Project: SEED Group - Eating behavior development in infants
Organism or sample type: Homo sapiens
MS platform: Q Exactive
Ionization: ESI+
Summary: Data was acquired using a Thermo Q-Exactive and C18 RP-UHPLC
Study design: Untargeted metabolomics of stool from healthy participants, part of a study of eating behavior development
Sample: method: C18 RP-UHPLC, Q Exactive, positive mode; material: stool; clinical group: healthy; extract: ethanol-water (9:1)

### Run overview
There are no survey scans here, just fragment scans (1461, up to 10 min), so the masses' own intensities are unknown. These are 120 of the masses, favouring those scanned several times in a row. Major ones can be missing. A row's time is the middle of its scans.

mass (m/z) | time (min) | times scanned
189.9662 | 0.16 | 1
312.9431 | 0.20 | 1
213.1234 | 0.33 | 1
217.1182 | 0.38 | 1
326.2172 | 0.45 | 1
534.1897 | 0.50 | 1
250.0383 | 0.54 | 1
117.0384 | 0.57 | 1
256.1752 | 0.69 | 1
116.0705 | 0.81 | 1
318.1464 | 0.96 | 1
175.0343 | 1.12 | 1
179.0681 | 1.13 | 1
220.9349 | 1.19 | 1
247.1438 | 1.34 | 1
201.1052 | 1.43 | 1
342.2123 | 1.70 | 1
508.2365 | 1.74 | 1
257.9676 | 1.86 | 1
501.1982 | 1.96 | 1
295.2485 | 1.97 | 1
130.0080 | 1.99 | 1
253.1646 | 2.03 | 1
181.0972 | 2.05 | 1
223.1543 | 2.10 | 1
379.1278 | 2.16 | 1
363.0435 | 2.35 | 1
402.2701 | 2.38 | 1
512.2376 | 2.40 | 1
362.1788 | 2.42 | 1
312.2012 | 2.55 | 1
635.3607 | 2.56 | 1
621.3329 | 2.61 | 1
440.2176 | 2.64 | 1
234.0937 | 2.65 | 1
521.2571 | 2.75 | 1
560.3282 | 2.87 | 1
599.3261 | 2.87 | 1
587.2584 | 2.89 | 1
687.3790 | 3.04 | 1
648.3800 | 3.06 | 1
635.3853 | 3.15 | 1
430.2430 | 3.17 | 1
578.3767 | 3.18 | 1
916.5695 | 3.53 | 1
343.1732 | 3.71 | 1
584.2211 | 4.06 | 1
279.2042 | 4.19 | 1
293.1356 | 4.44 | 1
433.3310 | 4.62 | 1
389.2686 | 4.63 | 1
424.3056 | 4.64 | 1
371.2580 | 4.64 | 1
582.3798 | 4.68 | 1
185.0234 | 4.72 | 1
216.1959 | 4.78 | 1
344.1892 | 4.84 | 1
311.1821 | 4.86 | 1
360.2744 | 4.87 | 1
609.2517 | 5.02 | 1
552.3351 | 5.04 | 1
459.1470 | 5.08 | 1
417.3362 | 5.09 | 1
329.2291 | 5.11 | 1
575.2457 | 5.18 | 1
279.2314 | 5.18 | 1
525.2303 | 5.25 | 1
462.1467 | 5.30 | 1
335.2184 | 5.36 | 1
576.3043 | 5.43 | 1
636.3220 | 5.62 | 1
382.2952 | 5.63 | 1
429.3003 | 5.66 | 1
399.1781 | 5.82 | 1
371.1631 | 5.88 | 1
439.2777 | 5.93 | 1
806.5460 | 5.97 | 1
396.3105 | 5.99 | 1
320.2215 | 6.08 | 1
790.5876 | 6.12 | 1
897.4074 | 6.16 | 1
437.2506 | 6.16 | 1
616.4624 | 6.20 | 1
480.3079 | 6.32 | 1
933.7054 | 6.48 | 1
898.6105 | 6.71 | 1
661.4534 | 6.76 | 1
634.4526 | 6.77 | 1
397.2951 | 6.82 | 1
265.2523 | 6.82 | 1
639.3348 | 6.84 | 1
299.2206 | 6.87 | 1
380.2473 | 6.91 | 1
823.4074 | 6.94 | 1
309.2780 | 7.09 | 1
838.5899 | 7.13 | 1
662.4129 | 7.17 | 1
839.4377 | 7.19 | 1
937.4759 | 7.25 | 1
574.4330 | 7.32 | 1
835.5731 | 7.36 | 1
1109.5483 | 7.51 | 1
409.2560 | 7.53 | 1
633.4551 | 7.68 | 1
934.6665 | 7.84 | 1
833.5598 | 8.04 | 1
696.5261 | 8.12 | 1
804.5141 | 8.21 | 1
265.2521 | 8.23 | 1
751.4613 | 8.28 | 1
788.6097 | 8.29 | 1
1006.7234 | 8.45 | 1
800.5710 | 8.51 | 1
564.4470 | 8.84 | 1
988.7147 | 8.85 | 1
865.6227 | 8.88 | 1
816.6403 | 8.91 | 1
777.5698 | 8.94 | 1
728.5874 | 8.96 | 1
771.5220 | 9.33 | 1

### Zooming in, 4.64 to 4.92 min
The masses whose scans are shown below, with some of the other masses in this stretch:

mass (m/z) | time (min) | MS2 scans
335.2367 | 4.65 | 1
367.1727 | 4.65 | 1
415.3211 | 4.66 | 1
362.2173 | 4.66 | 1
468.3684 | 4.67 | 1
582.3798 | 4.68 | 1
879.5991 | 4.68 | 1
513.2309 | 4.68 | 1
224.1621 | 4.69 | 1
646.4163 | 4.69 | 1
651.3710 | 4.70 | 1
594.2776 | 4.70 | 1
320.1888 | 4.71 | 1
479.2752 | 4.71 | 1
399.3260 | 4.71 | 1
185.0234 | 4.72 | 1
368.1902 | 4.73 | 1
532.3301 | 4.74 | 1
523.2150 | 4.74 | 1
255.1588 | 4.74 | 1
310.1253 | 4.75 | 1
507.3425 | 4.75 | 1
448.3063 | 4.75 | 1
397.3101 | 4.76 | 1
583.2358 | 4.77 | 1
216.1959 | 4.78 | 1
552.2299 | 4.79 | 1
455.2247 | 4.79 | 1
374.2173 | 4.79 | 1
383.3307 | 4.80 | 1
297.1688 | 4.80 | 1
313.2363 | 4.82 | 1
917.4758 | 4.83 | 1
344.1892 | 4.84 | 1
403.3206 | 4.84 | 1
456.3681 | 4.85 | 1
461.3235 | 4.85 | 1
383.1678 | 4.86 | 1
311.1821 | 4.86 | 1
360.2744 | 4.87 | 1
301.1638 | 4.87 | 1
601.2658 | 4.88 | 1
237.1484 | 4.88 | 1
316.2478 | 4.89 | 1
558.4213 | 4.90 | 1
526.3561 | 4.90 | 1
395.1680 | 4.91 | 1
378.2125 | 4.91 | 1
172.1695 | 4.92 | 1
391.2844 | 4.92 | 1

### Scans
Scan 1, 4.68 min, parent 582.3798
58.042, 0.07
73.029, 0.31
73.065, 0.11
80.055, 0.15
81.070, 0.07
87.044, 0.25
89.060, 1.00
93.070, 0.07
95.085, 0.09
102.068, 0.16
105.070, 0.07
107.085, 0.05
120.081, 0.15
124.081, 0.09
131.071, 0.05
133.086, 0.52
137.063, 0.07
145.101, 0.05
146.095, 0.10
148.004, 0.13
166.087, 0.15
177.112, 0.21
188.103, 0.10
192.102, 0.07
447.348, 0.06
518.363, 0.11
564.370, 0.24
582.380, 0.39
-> Losses from the precursor: H2O to 564.370, CH2O2 + H2O to 518.363. By mass alone: 120.081 C8H10N+, 89.060 C4H9O2+, 87.044 C4H7O2+, 73.065 C4H9O+, 73.029 C3H5O2+. Possible markers: 120.081 (phenylalanine immonium), 89.060 (polyethylene glycol unit). No formula scored well. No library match.

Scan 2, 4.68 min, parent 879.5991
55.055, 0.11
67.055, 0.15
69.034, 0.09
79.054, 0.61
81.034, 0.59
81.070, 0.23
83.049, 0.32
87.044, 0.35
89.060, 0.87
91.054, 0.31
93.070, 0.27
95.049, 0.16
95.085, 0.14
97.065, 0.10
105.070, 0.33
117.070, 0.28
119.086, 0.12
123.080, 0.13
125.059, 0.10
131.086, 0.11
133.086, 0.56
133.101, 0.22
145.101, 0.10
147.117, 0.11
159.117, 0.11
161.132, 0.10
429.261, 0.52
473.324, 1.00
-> By mass alone: 105.070 C8H9+, 89.060 C4H9O2+, 87.044 C4H7O2+, 81.034 C5H5O+, 79.054 C6H7+. Possible markers: 89.060 (polyethylene glycol unit). No formula scored well. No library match.

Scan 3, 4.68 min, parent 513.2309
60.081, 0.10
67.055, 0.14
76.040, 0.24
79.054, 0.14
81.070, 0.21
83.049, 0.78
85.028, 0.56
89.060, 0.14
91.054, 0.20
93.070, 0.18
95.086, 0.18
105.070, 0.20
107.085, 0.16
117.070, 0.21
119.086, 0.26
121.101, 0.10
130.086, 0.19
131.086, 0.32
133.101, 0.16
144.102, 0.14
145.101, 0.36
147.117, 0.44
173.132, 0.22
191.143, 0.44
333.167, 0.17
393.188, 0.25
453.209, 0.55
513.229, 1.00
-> Losses from the precursor: C2H4O2 to 453.209, C6H12O6 to 333.167. C23H38NaO11+; most likely C23H38O11 as [M+Na]+. No structure assigned. This ion alone may not settle the call.

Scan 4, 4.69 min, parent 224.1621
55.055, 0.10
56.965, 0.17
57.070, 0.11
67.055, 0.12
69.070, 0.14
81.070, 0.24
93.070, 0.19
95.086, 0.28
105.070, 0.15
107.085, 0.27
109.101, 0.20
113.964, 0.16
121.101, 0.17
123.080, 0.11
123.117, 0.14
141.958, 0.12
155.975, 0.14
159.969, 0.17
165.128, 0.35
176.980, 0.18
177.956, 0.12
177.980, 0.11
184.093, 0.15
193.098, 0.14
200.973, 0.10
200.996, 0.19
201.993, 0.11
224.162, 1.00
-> By mass alone: 69.070 C5H9+, 57.070 C4H9+, 55.055 C4H7+. No formula scored well. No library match.

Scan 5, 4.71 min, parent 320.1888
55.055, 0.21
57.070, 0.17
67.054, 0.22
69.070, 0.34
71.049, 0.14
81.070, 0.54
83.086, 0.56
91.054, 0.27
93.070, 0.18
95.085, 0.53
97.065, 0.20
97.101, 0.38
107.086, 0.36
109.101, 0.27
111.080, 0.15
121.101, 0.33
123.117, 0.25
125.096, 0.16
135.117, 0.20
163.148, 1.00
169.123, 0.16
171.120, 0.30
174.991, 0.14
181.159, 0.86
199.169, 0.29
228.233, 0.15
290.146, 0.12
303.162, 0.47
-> C15H30NO4S+; most likely C15H29NO4S as [M+H]+. No structure assigned. Class: Carboxylic acids and derivatives.
Possible structures for C15H29NO4S [M+H]+ (probability):
18% CCCCCCCCCC(CC(=O)O)SCC(N)C(=O)O (in silico)
82% something else

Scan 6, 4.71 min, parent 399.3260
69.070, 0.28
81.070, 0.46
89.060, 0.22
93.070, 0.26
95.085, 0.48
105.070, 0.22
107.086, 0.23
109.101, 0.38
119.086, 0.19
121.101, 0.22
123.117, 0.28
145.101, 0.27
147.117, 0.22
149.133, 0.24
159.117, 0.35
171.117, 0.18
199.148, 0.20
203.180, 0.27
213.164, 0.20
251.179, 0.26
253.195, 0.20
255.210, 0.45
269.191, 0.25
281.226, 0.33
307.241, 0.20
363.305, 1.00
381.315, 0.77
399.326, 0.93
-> Composition C27H43O2+; not identified further. Class: Steroids and steroid derivatives.

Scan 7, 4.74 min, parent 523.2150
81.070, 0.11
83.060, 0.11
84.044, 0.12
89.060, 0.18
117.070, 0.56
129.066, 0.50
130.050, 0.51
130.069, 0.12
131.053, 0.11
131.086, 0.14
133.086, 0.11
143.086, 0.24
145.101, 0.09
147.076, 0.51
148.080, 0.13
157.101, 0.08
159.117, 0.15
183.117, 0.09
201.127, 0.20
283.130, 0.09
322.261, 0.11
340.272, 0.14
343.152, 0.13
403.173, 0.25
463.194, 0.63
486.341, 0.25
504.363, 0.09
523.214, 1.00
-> C24H36NaO11+; most likely C24H36O11 as [M+Na]+. No structure assigned.

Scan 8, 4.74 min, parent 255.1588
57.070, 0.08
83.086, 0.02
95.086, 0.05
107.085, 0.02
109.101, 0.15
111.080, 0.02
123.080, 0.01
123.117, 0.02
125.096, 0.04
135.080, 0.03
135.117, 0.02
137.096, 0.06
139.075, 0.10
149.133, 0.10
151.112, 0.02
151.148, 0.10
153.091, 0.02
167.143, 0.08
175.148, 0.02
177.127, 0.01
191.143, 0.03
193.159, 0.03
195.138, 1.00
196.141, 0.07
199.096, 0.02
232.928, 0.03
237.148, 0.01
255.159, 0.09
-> Composition C14H23O4+; not identified further.

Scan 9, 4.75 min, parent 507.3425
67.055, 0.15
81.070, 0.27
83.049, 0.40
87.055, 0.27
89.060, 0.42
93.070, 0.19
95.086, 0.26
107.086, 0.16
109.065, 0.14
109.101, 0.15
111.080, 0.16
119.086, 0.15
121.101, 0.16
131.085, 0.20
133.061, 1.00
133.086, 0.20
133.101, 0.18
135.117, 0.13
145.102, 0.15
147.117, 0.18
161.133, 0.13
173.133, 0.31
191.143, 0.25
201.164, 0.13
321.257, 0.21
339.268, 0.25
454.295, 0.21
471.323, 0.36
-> [M+H]+ of C28H46N2O6. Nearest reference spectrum Asn-UDCA, CC(CCC(=O)NC(CC(N)=O)C(=O)O)C1CCC2C3C(O)CC4CC(O)CCC4(C)C3CCC12C; the fit is partial, so an isomer is as likely. Alternative with the same formula: Asn-HDCA (CC(CCC(=O)NC(CC(N)=O)C(=O)O)C1CCC2C3CC(O)C4CC(O)CCC4(C)C3CCC12C).

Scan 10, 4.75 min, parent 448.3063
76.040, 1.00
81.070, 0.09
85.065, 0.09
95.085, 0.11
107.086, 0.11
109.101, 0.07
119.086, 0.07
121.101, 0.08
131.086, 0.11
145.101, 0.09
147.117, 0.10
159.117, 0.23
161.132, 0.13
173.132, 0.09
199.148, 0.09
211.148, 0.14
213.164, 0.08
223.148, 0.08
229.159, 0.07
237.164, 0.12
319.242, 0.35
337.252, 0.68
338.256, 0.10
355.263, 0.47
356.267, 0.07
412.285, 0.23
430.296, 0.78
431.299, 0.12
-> C26H42NO5+; most likely C26H41NO5 as [M+H]+. No structure assigned. Class: Steroids and steroid derivatives.
Possible structures for C26H41NO5 [M+H]+ (probability):
18% 7-oxo-glycolithocholate, CC(CCC(=O)NCC(=O)O)C1CCC2C3C(=O)CC4CC(O)CCC4(C)C3CCC12C
3% CC(CCC(=O)NCC(=O)O)C1CCC2C3CC(=O)C4CC(O)CCC4(C)C3CCC12C (in silico)
79% something else

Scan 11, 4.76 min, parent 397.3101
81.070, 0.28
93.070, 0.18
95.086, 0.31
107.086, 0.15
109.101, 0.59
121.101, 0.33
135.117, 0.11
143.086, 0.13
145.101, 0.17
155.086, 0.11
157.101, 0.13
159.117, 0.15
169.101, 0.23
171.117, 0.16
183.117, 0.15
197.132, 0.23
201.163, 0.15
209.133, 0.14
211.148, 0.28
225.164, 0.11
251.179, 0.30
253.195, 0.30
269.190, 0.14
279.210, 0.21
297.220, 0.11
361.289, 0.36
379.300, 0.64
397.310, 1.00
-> Composition C27H41O2+; not identified further. Class: Steroids and steroid derivatives.

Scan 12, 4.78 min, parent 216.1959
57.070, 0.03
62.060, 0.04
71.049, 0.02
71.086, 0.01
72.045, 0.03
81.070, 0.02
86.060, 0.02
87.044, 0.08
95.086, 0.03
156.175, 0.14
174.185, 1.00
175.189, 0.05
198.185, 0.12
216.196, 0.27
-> Composition C12H26NO2+; not identified further. Class: Carboxylic acids and derivatives.

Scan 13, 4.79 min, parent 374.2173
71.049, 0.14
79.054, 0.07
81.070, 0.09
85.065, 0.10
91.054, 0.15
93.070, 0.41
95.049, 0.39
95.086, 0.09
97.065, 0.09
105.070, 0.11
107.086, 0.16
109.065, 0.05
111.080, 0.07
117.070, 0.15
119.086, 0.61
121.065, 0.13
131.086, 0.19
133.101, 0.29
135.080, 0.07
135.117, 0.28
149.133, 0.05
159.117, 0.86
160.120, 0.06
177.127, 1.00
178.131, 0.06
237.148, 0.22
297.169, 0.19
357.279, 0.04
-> C18H32NO7+; most likely C18H28O7 as [M+NH4]+. No structure assigned.

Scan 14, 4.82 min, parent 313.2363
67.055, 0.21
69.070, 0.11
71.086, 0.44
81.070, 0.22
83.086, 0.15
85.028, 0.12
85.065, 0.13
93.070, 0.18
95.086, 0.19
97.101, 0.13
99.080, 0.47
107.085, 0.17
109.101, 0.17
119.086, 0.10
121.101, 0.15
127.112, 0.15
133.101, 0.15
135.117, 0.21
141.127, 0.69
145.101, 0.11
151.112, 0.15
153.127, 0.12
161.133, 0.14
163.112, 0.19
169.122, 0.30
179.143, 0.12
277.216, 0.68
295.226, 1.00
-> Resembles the [M+H]+ spectrum of FA 18:2;O (m/z 297.2424); the precursor differs by +O. Likely C18H32O4, observed as [M+H]+. Suggests an extra oxygen (hydroxylated or oxidized form). The link is tentative.

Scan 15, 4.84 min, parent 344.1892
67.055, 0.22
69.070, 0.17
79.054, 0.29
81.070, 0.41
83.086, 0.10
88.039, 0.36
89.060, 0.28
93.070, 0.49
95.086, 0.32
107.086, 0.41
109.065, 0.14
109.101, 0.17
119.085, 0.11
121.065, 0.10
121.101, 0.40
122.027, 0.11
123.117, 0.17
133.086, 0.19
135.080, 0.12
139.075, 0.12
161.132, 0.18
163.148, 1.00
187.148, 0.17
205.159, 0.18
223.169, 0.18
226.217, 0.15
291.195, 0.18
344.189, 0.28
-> Tentative composition C17H30NO4S+.

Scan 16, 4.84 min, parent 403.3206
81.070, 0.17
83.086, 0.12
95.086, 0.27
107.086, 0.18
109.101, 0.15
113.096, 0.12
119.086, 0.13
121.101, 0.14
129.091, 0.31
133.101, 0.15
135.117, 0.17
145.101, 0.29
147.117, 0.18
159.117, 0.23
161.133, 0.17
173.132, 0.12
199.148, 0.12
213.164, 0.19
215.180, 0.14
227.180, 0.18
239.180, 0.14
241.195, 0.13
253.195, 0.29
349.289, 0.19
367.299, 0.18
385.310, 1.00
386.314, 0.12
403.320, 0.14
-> Composition C26H43O3+; not identified further. Class: Steroids and steroid derivatives.

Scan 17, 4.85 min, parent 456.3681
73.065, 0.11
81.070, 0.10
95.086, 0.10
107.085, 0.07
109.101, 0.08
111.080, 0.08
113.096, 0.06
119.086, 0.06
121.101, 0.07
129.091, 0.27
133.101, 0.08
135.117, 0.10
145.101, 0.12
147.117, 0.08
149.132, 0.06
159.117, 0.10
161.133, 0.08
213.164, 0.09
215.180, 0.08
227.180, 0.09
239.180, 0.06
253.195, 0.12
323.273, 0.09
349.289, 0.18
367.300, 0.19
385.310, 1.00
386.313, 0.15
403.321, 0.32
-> [M+NH4]+ of C26H46O5; a weak lead is CC(O)C(O)CCC(C)C1CCC2C3C(O)CC4CC(O)CCC4(C)C3CC(O)C12C or something close to it. Class: Steroids and steroid derivatives.
Possible structures for C26H46O5 [M+NH4]+ (probability):
22% CC(O)C(O)CCC(C)C1CCC2C3C(O)CC4CC(O)CCC4(C)C3CC(O)C12C
13% CC(CCC(O)CCO)C1CCC2C3C(O)CC4CC(O)CCC4(C)C3CC(O)C12C
65% something else

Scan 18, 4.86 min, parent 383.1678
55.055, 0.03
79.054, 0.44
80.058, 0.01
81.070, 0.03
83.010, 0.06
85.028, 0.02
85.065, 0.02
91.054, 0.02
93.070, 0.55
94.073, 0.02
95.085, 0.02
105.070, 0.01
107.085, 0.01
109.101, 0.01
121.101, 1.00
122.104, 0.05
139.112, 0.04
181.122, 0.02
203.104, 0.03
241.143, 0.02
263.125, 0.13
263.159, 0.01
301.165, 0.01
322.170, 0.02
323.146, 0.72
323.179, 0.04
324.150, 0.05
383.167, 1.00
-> C17H28NaO8+; most likely C17H28O8 as [M+Na]+. No structure assigned. Class: Carboxylic acids and derivatives.
Possible structures for C17H28O8 [M+Na]+ (probability):
6% 4,6,8-triacetyloxynonan-2-yl acetate, CC(=O)OC(C)CC(CC(CC(C)OC(C)=O)OC(C)=O)OC(C)=O
4% [(2R,3R,4R,5S)-3,4,5-triacetyloxynonan-2-yl] acetate, CCCCC(OC(C)=O)C(OC(C)=O)C(OC(C)=O)C(C)OC(C)=O
90% something else

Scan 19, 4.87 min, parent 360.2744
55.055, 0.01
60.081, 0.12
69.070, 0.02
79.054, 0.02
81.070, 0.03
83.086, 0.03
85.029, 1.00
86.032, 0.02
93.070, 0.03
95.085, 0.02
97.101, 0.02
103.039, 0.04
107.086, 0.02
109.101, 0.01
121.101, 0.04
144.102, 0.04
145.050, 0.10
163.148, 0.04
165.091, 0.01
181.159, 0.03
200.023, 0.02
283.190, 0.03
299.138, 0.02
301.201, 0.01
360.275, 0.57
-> Fragments are those of a acylcarnitine. Mass fits CAR 12:0;O, C19H37NO5, as [M+H]+.

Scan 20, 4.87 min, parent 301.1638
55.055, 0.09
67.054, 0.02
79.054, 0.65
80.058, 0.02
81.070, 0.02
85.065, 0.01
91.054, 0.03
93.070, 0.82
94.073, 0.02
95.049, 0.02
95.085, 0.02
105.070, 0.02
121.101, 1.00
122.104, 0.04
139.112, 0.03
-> C15H25O6+; most likely C15H24O6 as [M+H]+. No structure assigned.

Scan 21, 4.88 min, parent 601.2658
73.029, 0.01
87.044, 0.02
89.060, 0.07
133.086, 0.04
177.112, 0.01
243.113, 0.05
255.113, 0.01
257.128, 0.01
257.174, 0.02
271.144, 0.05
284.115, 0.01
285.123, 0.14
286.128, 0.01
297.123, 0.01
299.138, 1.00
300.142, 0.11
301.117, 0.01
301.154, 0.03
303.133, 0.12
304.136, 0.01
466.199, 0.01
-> Composition C33H37N4O7+; not identified further. Class: Tetrapyrroles and derivatives.

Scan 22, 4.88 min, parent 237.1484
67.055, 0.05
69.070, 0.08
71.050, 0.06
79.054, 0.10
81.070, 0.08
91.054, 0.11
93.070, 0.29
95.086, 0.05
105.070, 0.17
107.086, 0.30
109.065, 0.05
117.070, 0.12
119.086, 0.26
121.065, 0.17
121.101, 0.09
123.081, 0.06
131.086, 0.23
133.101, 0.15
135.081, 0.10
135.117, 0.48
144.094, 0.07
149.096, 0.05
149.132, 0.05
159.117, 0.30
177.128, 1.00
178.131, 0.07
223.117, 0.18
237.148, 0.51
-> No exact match. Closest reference: Jasmonic acid, CCC=CCC1C(=O)CCC1CC(=O)O ([M+H]+ 211.1329), shifted by +26.0157 (+C2H2). Likely C14H20O3, observed as [M+H]+. The scaffold is a hypothesis.

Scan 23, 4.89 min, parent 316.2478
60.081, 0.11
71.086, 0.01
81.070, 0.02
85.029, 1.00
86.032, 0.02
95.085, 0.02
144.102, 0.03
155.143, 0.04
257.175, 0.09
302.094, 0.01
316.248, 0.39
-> CAR 10:0, C17H33NO4, [M+H]+ (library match). Compound class: acylcarnitine.

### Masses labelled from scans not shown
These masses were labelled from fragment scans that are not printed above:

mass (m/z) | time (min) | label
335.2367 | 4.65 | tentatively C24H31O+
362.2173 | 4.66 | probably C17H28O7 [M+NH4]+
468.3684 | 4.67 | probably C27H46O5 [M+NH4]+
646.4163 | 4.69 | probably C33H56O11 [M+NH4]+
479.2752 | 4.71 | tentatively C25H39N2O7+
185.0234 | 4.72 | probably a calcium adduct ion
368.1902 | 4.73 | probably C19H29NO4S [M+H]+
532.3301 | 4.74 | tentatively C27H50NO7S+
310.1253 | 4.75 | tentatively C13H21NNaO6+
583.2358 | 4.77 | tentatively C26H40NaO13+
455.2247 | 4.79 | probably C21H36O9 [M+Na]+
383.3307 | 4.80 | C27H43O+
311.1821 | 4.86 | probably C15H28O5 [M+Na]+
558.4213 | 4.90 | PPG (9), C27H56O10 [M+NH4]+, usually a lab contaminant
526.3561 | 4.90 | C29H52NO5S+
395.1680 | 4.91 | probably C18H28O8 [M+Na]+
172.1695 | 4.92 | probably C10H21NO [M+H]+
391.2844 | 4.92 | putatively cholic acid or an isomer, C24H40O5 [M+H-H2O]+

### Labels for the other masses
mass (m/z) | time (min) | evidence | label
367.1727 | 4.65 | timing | probably [M+Na]+ of the molecule that gives 362.2173 (C17H28O7)
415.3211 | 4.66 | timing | probably [M+H-2H2O]+ of the molecule that gives 468.3684 (C27H46O5)
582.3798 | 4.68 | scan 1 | not assigned
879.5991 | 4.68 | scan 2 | not assigned
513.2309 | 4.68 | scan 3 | probably C23H38O11 [M+Na]+
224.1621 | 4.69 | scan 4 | not assigned
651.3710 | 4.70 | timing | probably [M+Na]+ of the molecule that gives 646.4163 (C33H56O11)
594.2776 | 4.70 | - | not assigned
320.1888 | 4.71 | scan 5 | probably C15H29NO4S [M+H]+
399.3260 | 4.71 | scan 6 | C27H43O2+
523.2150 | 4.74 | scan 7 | probably C24H36O11 [M+Na]+
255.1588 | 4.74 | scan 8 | C14H23O4+
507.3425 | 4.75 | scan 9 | tentatively Asn-UDCA or an isomer, C28H46N2O6 [M+H]+
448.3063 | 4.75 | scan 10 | probably C26H41NO5 [M+H]+
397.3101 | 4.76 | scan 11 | C27H41O2+
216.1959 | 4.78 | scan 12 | C12H26NO2+
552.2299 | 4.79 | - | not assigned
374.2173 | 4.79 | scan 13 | probably C18H28O7 [M+NH4]+
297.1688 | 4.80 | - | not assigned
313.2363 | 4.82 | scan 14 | probably C18H32O4 [M+H]+
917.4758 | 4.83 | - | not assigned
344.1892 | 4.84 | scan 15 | tentatively C17H30NO4S+
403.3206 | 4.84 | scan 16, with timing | probably [M+H-2H2O]+ of the molecule that gives 456.3681 (C26H46O5)
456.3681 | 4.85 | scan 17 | tentatively CC(O)C(O)CCC(C)C1CCC2C3C(O)CC4CC(O)CCC4(C)C3CC(O)C12C or an isomer, C26H46O5 [M+NH4]+
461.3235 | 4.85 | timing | probably [M+Na]+ of the molecule that gives 456.3681 (C26H46O5)
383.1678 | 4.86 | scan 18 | probably C17H28O8 [M+Na]+
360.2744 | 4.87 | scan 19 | CAR 12:0;O, C19H37NO5 [M+H]+
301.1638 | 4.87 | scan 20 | probably C15H24O6 [M+H]+
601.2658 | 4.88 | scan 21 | C33H37N4O7+
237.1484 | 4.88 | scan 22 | probably C14H20O3 [M+H]+
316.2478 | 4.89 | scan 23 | putatively CAR 10:0, C17H33NO4 [M+H]+
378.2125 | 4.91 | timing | probably [M+NH4]+ of the molecule that gives 383.1678 (C17H28O8)

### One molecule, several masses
- At 4.66 min, 2 masses probably come from one molecule, C17H28O7: 362.2173 [M+NH4]+ and 367.1727 [M+Na]+.
- At 4.67 min, 2 masses probably come from one molecule, C27H46O5: 468.3684 [M+NH4]+ and 415.3211 [M+H-2H2O]+.
- At 4.69 min, 2 masses probably come from one molecule, C33H56O11: 646.4163 [M+NH4]+ and 651.3710 [M+Na]+.
- At 4.85 min, 3 masses probably come from one molecule, tentatively CC(O)C(O)CCC(C)C1CCC2C3C(O)CC4CC(O)CCC4(C)C3CC(O)C12C or an isomer (C26H46O5): 456.3681 [M+NH4]+, 461.3235 [M+Na]+ and 403.3206 [M+H-2H2O]+.
- At 4.86 min, 2 masses probably come from one molecule, C17H28O8: 383.1678 [M+Na]+ and 378.2125 [M+NH4]+.